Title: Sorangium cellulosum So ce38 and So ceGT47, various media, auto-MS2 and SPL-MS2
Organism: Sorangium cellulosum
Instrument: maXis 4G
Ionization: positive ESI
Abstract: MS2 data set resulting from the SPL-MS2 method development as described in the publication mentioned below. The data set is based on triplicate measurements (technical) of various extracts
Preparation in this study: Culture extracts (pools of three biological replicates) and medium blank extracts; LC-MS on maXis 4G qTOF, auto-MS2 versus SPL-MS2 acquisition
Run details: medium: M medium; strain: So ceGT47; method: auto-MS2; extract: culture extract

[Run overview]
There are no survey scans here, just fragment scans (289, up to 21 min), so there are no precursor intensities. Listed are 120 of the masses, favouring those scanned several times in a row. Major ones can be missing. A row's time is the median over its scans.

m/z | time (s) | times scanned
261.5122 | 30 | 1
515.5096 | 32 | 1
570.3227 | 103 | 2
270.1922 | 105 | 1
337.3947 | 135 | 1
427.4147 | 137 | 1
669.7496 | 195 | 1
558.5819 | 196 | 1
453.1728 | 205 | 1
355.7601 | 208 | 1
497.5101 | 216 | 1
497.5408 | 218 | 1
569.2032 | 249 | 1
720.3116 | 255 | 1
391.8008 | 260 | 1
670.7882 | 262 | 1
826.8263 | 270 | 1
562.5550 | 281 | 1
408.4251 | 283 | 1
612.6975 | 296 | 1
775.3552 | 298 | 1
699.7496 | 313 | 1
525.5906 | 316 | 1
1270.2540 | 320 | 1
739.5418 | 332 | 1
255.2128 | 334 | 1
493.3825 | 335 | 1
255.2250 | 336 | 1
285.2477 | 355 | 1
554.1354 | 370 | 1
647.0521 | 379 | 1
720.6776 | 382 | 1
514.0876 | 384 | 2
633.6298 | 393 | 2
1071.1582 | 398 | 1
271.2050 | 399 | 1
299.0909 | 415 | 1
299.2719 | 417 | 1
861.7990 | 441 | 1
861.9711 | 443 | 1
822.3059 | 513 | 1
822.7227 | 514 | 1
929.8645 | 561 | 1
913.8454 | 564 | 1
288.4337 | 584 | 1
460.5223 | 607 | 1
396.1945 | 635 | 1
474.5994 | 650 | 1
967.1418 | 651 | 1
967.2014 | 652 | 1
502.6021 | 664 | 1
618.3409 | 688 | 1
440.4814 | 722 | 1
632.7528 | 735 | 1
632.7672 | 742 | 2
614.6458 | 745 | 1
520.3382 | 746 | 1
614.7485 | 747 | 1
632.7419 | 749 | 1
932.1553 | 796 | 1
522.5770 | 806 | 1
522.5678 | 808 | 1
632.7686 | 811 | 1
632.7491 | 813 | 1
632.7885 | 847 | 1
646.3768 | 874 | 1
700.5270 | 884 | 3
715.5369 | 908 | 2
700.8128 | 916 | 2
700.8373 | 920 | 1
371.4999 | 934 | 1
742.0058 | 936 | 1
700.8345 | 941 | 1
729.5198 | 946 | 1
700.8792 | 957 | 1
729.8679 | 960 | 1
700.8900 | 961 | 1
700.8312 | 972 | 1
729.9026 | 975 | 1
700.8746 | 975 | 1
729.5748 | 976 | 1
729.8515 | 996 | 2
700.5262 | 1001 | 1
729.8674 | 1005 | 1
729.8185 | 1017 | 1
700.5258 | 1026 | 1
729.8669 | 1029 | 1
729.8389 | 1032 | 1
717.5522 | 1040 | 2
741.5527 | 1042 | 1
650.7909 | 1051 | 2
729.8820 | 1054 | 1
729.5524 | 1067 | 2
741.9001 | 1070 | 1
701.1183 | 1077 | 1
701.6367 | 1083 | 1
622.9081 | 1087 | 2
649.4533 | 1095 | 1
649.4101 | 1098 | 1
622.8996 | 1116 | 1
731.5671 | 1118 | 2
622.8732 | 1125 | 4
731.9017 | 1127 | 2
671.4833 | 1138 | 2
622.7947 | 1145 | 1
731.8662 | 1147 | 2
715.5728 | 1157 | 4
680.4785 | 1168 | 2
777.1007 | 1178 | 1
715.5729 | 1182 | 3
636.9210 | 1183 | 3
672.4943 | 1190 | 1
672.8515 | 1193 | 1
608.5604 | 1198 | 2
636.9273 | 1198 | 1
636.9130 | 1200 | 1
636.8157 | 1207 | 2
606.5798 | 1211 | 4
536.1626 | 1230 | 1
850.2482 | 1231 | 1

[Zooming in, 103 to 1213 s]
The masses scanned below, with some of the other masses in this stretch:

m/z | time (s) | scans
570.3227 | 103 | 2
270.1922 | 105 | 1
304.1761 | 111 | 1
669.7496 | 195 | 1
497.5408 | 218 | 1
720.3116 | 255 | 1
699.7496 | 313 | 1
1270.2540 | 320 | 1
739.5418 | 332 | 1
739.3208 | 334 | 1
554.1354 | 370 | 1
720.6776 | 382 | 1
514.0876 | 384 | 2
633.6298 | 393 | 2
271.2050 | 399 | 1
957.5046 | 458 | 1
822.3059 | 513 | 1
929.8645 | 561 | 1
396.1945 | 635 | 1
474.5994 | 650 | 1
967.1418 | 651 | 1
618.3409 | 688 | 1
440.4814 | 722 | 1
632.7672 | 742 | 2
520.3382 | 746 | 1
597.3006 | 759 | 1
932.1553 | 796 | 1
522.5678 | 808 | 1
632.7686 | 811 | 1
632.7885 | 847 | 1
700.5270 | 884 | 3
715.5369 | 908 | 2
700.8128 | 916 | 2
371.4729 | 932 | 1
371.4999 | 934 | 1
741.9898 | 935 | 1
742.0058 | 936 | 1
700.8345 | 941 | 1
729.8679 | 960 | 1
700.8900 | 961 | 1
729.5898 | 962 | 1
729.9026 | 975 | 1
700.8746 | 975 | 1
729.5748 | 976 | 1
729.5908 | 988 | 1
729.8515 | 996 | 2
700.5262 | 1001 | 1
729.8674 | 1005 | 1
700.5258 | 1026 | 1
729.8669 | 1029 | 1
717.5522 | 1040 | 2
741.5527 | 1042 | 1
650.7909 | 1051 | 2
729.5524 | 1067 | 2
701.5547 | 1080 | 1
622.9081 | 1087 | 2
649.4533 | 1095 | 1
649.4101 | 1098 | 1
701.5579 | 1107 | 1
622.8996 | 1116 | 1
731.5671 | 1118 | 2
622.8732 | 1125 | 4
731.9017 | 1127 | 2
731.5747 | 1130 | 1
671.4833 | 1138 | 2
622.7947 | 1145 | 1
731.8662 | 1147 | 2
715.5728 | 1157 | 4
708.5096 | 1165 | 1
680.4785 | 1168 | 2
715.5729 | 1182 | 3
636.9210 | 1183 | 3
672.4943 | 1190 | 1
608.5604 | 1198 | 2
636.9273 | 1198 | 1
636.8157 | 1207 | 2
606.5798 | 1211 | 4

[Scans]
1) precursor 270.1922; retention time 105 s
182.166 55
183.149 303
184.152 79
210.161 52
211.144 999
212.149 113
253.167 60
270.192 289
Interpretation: Tentatively cyclo(L-Leu-Arg), CC(C)CC1NC(=O)C(CCCNC(=N)N)NC1=O or a related isomer (C12H23N5O2, [M+H]+). Class: Carboxylic acids and derivatives.
Chance of each structure for C12H23N5O2 [M+H]+: cyclo(L-Leu-Arg), CC(C)CC1NC(=O)C(CCCNC(=N)N)NC1=O: 36%; CCC(C)C1NC(=O)C(CCCNC(=N)N)NC1=O (in silico): 8%; other: 56%
Peaks: m/z 182.166 C10H20N3+ (C2H4N2O2 lost); m/z 183.149 C10H19N2O+ (C2H5N3O lost); m/z 210.161 C11H20N3O+ (CH4N2O lost); m/z 211.144 C11H19N2O2+ (CH5N3 lost); m/z 253.167 C12H21N4O2+ (NH3 lost); m/z 270.192 C12H24N5O2+ (precursor)

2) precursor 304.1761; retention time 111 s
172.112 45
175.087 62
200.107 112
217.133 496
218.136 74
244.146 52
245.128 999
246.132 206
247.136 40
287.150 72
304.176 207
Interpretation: Tentatively N=C(N)NCCCC1NC(=O)C(Cc2ccccc2)NC1=O or a related isomer (C15H21N5O2, [M+H]+). Class: Carboxylic acids and derivatives.
Peaks: m/z 172.112 C12H14N+; m/z 175.087 C10H11N2O+; m/z 200.107 C13H14NO+; m/z 217.133 C13H17N2O+ (C2H5N3O lost); m/z 244.146 C14H18N3O+ (CH4N2O lost); m/z 245.128 C14H17N2O2+ (CH5N3 lost); m/z 287.150 C15H19N4O2+ (NH3 lost); m/z 304.176 C15H22N5O2+ (precursor)

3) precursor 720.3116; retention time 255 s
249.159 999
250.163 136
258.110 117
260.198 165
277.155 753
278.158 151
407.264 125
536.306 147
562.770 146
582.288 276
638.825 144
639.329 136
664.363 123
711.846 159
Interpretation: Formula candidates: C39H50N3O6S2+, score 0.19. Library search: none.

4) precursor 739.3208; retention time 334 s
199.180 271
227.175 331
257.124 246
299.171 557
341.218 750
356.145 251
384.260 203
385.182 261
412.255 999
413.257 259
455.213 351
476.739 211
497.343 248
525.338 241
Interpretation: Formula candidates: C30H51N4O17+, score 0.17. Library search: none.

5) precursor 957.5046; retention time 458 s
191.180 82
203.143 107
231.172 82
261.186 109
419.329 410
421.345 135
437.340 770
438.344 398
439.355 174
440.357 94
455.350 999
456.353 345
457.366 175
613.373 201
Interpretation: Tentative composition C48H77O19+.
Chance of each structure for C48H76O19 [M+H]+: CC1OC(OC2C(OC3C(OC4CCC5(C)C(CCC6(C)C5C(=O)C=C5C7CC(C)(C)CC(O)C7(C)CCC56C)C4(C)CO)OC(C(=O)O)C(O)C3O)OC(CO)C(O)C2O)C(O)C(O)C1O: 10%; CC1OC(OC2C(OC3C(OC4CCC5(C)C(CCC6(C)C5CC=C5C7CC(C)(C)CC(O)C7(C)C(=O)CC56CO)C4(C)C)OC(C(=O)O)C(O)C3O)OC(CO)C(O)C2O)C(O)C(O)C1O: 6%; other: 84%
Peaks: m/z 191.180 C14H23+; m/z 203.143 C14H19O+; m/z 261.186 C17H25O2+; m/z 419.329 C30H43O+; m/z 421.345 C30H45O+; m/z 437.340 C30H45O2+; m/z 439.355 C30H47O2+; m/z 455.350 C30H47O3+; m/z 457.366 C30H49O3+; m/z 613.373 C36H53O8+

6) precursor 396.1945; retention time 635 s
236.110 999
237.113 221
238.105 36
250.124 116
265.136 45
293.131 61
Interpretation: Tentative composition C19H30N3O4S+.
Peaks: m/z 236.110 C13H18NOS+; m/z 265.136 C14H21N2OS+; m/z 293.131 C15H21N2O2S+

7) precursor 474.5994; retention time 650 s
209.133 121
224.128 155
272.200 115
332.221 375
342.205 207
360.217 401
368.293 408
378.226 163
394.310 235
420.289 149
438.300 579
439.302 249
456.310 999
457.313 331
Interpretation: No confident formula. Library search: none.

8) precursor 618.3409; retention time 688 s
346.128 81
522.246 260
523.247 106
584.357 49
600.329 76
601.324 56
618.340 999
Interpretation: Precursor loses H2O to 600.329, H2S to 584.357. Formula candidates: C32H53NNaO7S+, score 0.09. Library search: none.

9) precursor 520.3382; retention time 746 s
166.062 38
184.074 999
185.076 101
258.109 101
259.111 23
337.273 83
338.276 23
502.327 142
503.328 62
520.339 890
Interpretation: Ion C26H51NO7P+, likely [M+H]+ of C26H50NO7P; structure open. Class: Glycerophospholipids.
Peaks: m/z 184.074 C5H15NO4P+; m/z 258.109 C8H21NO6P+; m/z 337.273 C21H37O3+; m/z 502.327 C26H49NO6P+ (H2O lost); m/z 520.339 C26H51NO7P+ (precursor)

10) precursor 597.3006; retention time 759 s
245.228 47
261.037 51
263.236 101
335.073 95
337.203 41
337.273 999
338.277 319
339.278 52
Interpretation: Tentatively the lipid LPI 18:2 (C27H49O12P, [M+H]+).
Peaks: m/z 245.228 C18H29+; m/z 261.037 C6H14O9P+; m/z 263.236 C18H31O+; m/z 335.073 C9H20O11P+; m/z 337.203 C19H29O5+; m/z 337.273 C21H37O3+

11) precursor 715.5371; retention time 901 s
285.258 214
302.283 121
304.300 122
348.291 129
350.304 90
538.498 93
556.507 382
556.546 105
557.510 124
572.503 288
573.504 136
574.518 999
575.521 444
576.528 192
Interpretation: Probably PE-Cer 37:3;O3, C39H75N2O7P, as [M+H]+.
Peaks: m/z 285.258 C21H33+; m/z 302.283 C21H36N+; m/z 304.300 C21H38N+; m/z 348.291 C22H38NO2+; m/z 350.304 C22H40NO2+; m/z 538.498 C37H64NO+; m/z 556.507 C37H66NO2+; m/z 556.546 C38H70NO+; m/z 572.503 C37H66NO3+; m/z 574.518 C37H68NO3+

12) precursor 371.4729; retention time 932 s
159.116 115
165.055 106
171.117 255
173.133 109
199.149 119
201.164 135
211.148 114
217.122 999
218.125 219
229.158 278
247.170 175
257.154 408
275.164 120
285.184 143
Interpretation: Low-mass fragments fit 171.117 C13H15+, 159.116 C12H15+. No confident formula. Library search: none.

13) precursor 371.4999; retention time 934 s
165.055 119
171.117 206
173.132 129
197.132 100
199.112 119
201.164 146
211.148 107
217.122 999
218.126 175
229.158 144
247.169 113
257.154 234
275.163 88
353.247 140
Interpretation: Low-mass fragments fit 171.117 C13H15+. No confident formula. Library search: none.

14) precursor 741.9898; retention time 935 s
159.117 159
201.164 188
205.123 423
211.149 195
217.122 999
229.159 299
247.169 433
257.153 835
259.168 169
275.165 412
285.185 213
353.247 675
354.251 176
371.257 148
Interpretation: Low-mass fragments fit 159.117 C12H15+. No confident formula. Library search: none.

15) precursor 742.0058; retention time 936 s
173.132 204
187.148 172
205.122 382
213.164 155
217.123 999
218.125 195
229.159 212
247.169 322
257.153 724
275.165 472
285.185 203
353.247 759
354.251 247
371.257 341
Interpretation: Low-mass fragments fit 173.132 C13H17+. No confident formula. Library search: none.

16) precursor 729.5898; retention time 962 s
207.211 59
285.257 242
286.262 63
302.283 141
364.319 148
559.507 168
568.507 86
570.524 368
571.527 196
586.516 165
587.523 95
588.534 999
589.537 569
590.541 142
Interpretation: Formula candidates: C41H82N2O6P+, score 0.11. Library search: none.

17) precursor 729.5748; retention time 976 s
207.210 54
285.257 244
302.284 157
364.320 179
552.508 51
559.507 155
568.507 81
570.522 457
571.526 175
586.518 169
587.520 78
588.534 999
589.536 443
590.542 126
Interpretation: Formula candidates: C44H77N2O6+, score 0.09. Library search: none.

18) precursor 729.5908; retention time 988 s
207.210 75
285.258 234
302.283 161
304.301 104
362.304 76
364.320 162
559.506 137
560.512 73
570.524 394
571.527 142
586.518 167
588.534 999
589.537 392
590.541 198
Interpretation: Formula candidates: C41H82N2O6P+, score 0.11. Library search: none.

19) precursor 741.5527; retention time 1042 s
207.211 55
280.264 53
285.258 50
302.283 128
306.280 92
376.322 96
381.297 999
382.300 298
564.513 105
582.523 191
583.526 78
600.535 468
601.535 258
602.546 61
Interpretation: Tentative composition C41H78N2O7P+.

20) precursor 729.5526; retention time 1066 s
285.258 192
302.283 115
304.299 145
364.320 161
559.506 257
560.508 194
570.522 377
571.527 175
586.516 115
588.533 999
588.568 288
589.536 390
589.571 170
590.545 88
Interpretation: Tentatively the lipid PE-Cer 38:3;O3 (C40H77N2O7P, [M+H]+).
Peaks: m/z 285.258 C21H33+; m/z 302.283 C21H36N+; m/z 304.299 C21H38N+; m/z 364.320 C23H42NO2+; m/z 570.522 C38H68NO2+; m/z 588.533 C38H70NO3+; m/z 588.568 C39H74NO2+

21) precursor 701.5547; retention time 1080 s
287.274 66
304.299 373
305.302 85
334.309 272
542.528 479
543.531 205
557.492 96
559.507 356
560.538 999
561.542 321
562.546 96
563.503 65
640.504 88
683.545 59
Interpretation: Tentatively the lipid PE-Cer 37:2;O2 (C39H77N2O6P, [M+H]+).
Peaks: m/z 287.274 C21H35+; m/z 304.299 C21H38N+; m/z 334.309 C22H40NO+; m/z 542.528 C37H68NO+; m/z 560.538 C37H70NO2+; m/z 640.504 C37H71NO5P+ (C2H7NO lost); m/z 683.545 C39H76N2O5P+ (H2O lost)

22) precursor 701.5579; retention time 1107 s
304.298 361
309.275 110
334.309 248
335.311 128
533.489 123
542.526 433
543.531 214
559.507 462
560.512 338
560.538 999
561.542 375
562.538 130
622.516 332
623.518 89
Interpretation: Tentatively the lipid PE-Cer 37:2;O2 (C39H77N2O6P, [M+H]+).
Peaks: m/z 304.298 C21H38N+; m/z 334.309 C22H40NO+; m/z 560.538 C37H70NO2+; m/z 622.516 C34H73NO6P+ (C5H5N lost)

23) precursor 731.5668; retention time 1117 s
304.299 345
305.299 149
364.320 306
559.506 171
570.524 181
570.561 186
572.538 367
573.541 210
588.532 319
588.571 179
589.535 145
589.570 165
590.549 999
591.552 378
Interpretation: Tentatively the lipid PE-Cer 38:2;O3 (C40H79N2O7P, [M+H]+).
Peaks: m/z 304.299 C21H38N+; m/z 364.320 C23H42NO2+; m/z 570.524 C38H68NO2+; m/z 570.561 C39H72NO+; m/z 572.538 C38H70NO2+; m/z 588.571 C39H74NO2+; m/z 590.549 C38H72NO3+

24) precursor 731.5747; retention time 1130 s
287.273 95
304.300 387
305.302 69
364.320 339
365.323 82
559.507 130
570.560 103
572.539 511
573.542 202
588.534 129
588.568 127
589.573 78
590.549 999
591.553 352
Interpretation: Tentatively the lipid PE-Cer 38:2;O3 (C40H79N2O7P, [M+H]+).
Peaks: m/z 287.273 C21H35+; m/z 304.300 C21H38N+; m/z 364.320 C23H42NO2+; m/z 570.560 C39H72NO+; m/z 572.539 C38H70NO2+; m/z 588.534 C38H70NO3+; m/z 588.568 C39H74NO2+; m/z 590.549 C38H72NO3+

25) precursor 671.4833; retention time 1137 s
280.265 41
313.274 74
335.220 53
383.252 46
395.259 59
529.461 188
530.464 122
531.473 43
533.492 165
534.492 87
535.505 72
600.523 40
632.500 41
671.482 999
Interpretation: Tentatively the lipid LPE 32:4 (C37H68NO7P, [M+H]+). What was isolated is the M+1 isotope of that ion.

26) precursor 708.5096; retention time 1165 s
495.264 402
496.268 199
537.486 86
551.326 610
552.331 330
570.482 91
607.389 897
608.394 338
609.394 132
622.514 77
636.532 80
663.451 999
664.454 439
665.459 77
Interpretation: Precursor loses C2H7N to 663.451. Formula candidates: C37H76NO7P2+, score 0.09. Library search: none.

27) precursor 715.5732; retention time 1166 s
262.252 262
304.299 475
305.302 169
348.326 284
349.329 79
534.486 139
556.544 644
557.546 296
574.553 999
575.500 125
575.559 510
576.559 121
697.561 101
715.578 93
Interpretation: Tentatively the lipid PE-Cer 38:2;O2 (C40H79N2O6P, [M+H]+).
Peaks: m/z 262.252 C18H32N+; m/z 304.299 C21H38N+; m/z 348.326 C23H42NO+; m/z 534.486 C34H64NO3+; m/z 556.544 C38H70NO+; m/z 574.553 C38H72NO2+; m/z 697.561 C40H78N2O5P+ (H2O lost); m/z 715.578 C40H80N2O6P+ (precursor)

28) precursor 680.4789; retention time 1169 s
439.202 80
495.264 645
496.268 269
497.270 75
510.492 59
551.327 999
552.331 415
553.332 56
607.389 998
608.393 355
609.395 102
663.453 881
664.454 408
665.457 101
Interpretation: Likely Tris(2,4-di-tert-butylphenyl)phosphate, CC(C)(C)c1ccc(OP(=O)(Oc2ccc(C(C)(C)C)cc2C(C)(C)C)Oc2ccc(C(C)(C)C)cc2C(C)(C)C)c(C(C)(C)C)c1 (C42H63O4P, [M+NH4]+). Class: Organic phosphoric acids and derivatives.
Chance of each structure for C42H63O4P [M+NH4]+: Tris(2,4-di-tert-butylphenyl)phosphate, CC(C)(C)c1ccc(OP(=O)(Oc2ccc(C(C)(C)C)cc2C(C)(C)C)Oc2ccc(C(C)(C)C)cc2C(C)(C)C)c(C(C)(C)C)c1: 74%; other: 26%
Peaks: m/z 439.202 C26H32O4P+; m/z 495.264 C30H40O4P+; m/z 551.327 C34H48O4P+; m/z 607.389 C38H56O4P+ (C4H11N lost); m/z 663.453 C42H64O4P+ (NH3 lost)

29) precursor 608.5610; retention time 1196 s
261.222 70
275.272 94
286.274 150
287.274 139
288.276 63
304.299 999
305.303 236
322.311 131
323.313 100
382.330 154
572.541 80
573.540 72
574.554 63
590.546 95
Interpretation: Probably Cer 38:2;O3, C38H73NO4, as [M+H]+.
Peaks: m/z 261.222 C18H29O+; m/z 275.272 C20H35+; m/z 286.274 C17H36NO2+; m/z 287.274 C21H35+; m/z 304.299 C21H38N+; m/z 322.311 C21H40NO+; m/z 382.330 C23H44NO3+; m/z 572.541 C38H70NO2+ (2 H2O lost)

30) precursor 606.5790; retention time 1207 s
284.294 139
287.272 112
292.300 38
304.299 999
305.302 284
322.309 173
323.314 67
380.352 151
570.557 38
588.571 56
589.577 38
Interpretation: Probably Cer 39:2;O2, C39H75NO3, as [M+H]+.
Peaks: m/z 284.294 C18H38NO+; m/z 287.272 C21H35+; m/z 304.299 C21H38N+; m/z 322.309 C21H40NO+; m/z 380.352 C24H46NO2+; m/z 588.571 C39H74NO2+ (H2O lost)

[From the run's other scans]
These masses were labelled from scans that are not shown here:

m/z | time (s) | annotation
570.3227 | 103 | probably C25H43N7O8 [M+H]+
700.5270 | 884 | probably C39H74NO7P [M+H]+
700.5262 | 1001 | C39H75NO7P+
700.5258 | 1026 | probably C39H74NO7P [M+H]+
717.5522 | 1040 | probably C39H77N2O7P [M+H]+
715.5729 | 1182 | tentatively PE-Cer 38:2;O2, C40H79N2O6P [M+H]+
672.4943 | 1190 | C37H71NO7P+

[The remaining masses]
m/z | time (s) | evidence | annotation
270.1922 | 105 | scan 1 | tentatively cyclo(L-Leu-Arg) or an isomer, C12H23N5O2 [M+H]+
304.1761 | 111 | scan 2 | tentatively N=C(N)NCCCC1NC(=O)C(Cc2ccccc2)NC1=O or an isomer, C15H21N5O2 [M+H]+
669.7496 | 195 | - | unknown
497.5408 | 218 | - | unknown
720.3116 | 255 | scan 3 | unknown
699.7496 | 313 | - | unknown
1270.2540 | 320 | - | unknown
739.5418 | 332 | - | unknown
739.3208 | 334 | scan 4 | unknown
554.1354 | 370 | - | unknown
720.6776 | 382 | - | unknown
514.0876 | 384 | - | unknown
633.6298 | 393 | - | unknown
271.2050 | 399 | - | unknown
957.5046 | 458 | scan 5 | tentatively C48H77O19+
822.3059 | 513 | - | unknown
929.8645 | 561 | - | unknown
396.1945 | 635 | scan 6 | tentatively C19H30N3O4S+
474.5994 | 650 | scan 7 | unknown
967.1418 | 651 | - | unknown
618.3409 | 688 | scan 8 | unknown
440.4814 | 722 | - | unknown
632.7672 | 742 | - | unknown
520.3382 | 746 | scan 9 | probably C26H50NO7P [M+H]+
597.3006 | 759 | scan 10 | tentatively LPI 18:2, C27H49O12P [M+H]+
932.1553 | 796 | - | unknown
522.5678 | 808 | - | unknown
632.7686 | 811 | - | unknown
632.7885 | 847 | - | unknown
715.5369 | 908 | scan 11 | likely PE-Cer 37:3;O3, C39H75N2O7P [M+H]+
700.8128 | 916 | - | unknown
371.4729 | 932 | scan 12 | unknown
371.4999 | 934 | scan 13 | unknown
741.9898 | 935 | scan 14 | unknown
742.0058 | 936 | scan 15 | unknown
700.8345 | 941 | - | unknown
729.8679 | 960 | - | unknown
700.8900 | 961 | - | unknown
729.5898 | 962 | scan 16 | unknown
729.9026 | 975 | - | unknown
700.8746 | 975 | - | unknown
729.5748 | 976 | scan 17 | unknown
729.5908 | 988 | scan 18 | unknown
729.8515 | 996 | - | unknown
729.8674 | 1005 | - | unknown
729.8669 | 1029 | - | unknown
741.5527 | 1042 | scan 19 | tentatively C41H78N2O7P+
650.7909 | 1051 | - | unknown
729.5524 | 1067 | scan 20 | tentatively PE-Cer 38:3;O3, C40H77N2O7P [M+H]+
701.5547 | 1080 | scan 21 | tentatively PE-Cer 37:2;O2, C39H77N2O6P [M+H]+
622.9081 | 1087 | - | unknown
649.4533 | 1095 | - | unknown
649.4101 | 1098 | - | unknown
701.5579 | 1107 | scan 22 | tentatively PE-Cer 37:2;O2, C39H77N2O6P [M+H]+
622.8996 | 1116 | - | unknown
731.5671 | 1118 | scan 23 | tentatively PE-Cer 38:2;O3, C40H79N2O7P [M+H]+
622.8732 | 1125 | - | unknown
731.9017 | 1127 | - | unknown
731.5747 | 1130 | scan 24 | tentatively PE-Cer 38:2;O3, C40H79N2O7P [M+H]+
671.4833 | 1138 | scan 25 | perhaps an isotope peak of C37H69NO7P+
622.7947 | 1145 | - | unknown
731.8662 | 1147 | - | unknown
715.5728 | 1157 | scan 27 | tentatively PE-Cer 38:2;O2, C40H79N2O6P [M+H]+
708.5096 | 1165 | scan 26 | unknown
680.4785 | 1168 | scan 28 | likely Tris(2,4-di-tert-butylphenyl)phosphate, C42H63O4P [M+NH4]+, usually a lab contaminant
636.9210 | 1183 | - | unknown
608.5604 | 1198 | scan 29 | likely Cer 38:2;O3, C38H73NO4 [M+H]+
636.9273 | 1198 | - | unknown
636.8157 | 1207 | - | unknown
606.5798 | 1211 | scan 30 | likely Cer 39:2;O2, C39H75NO3 [M+H]+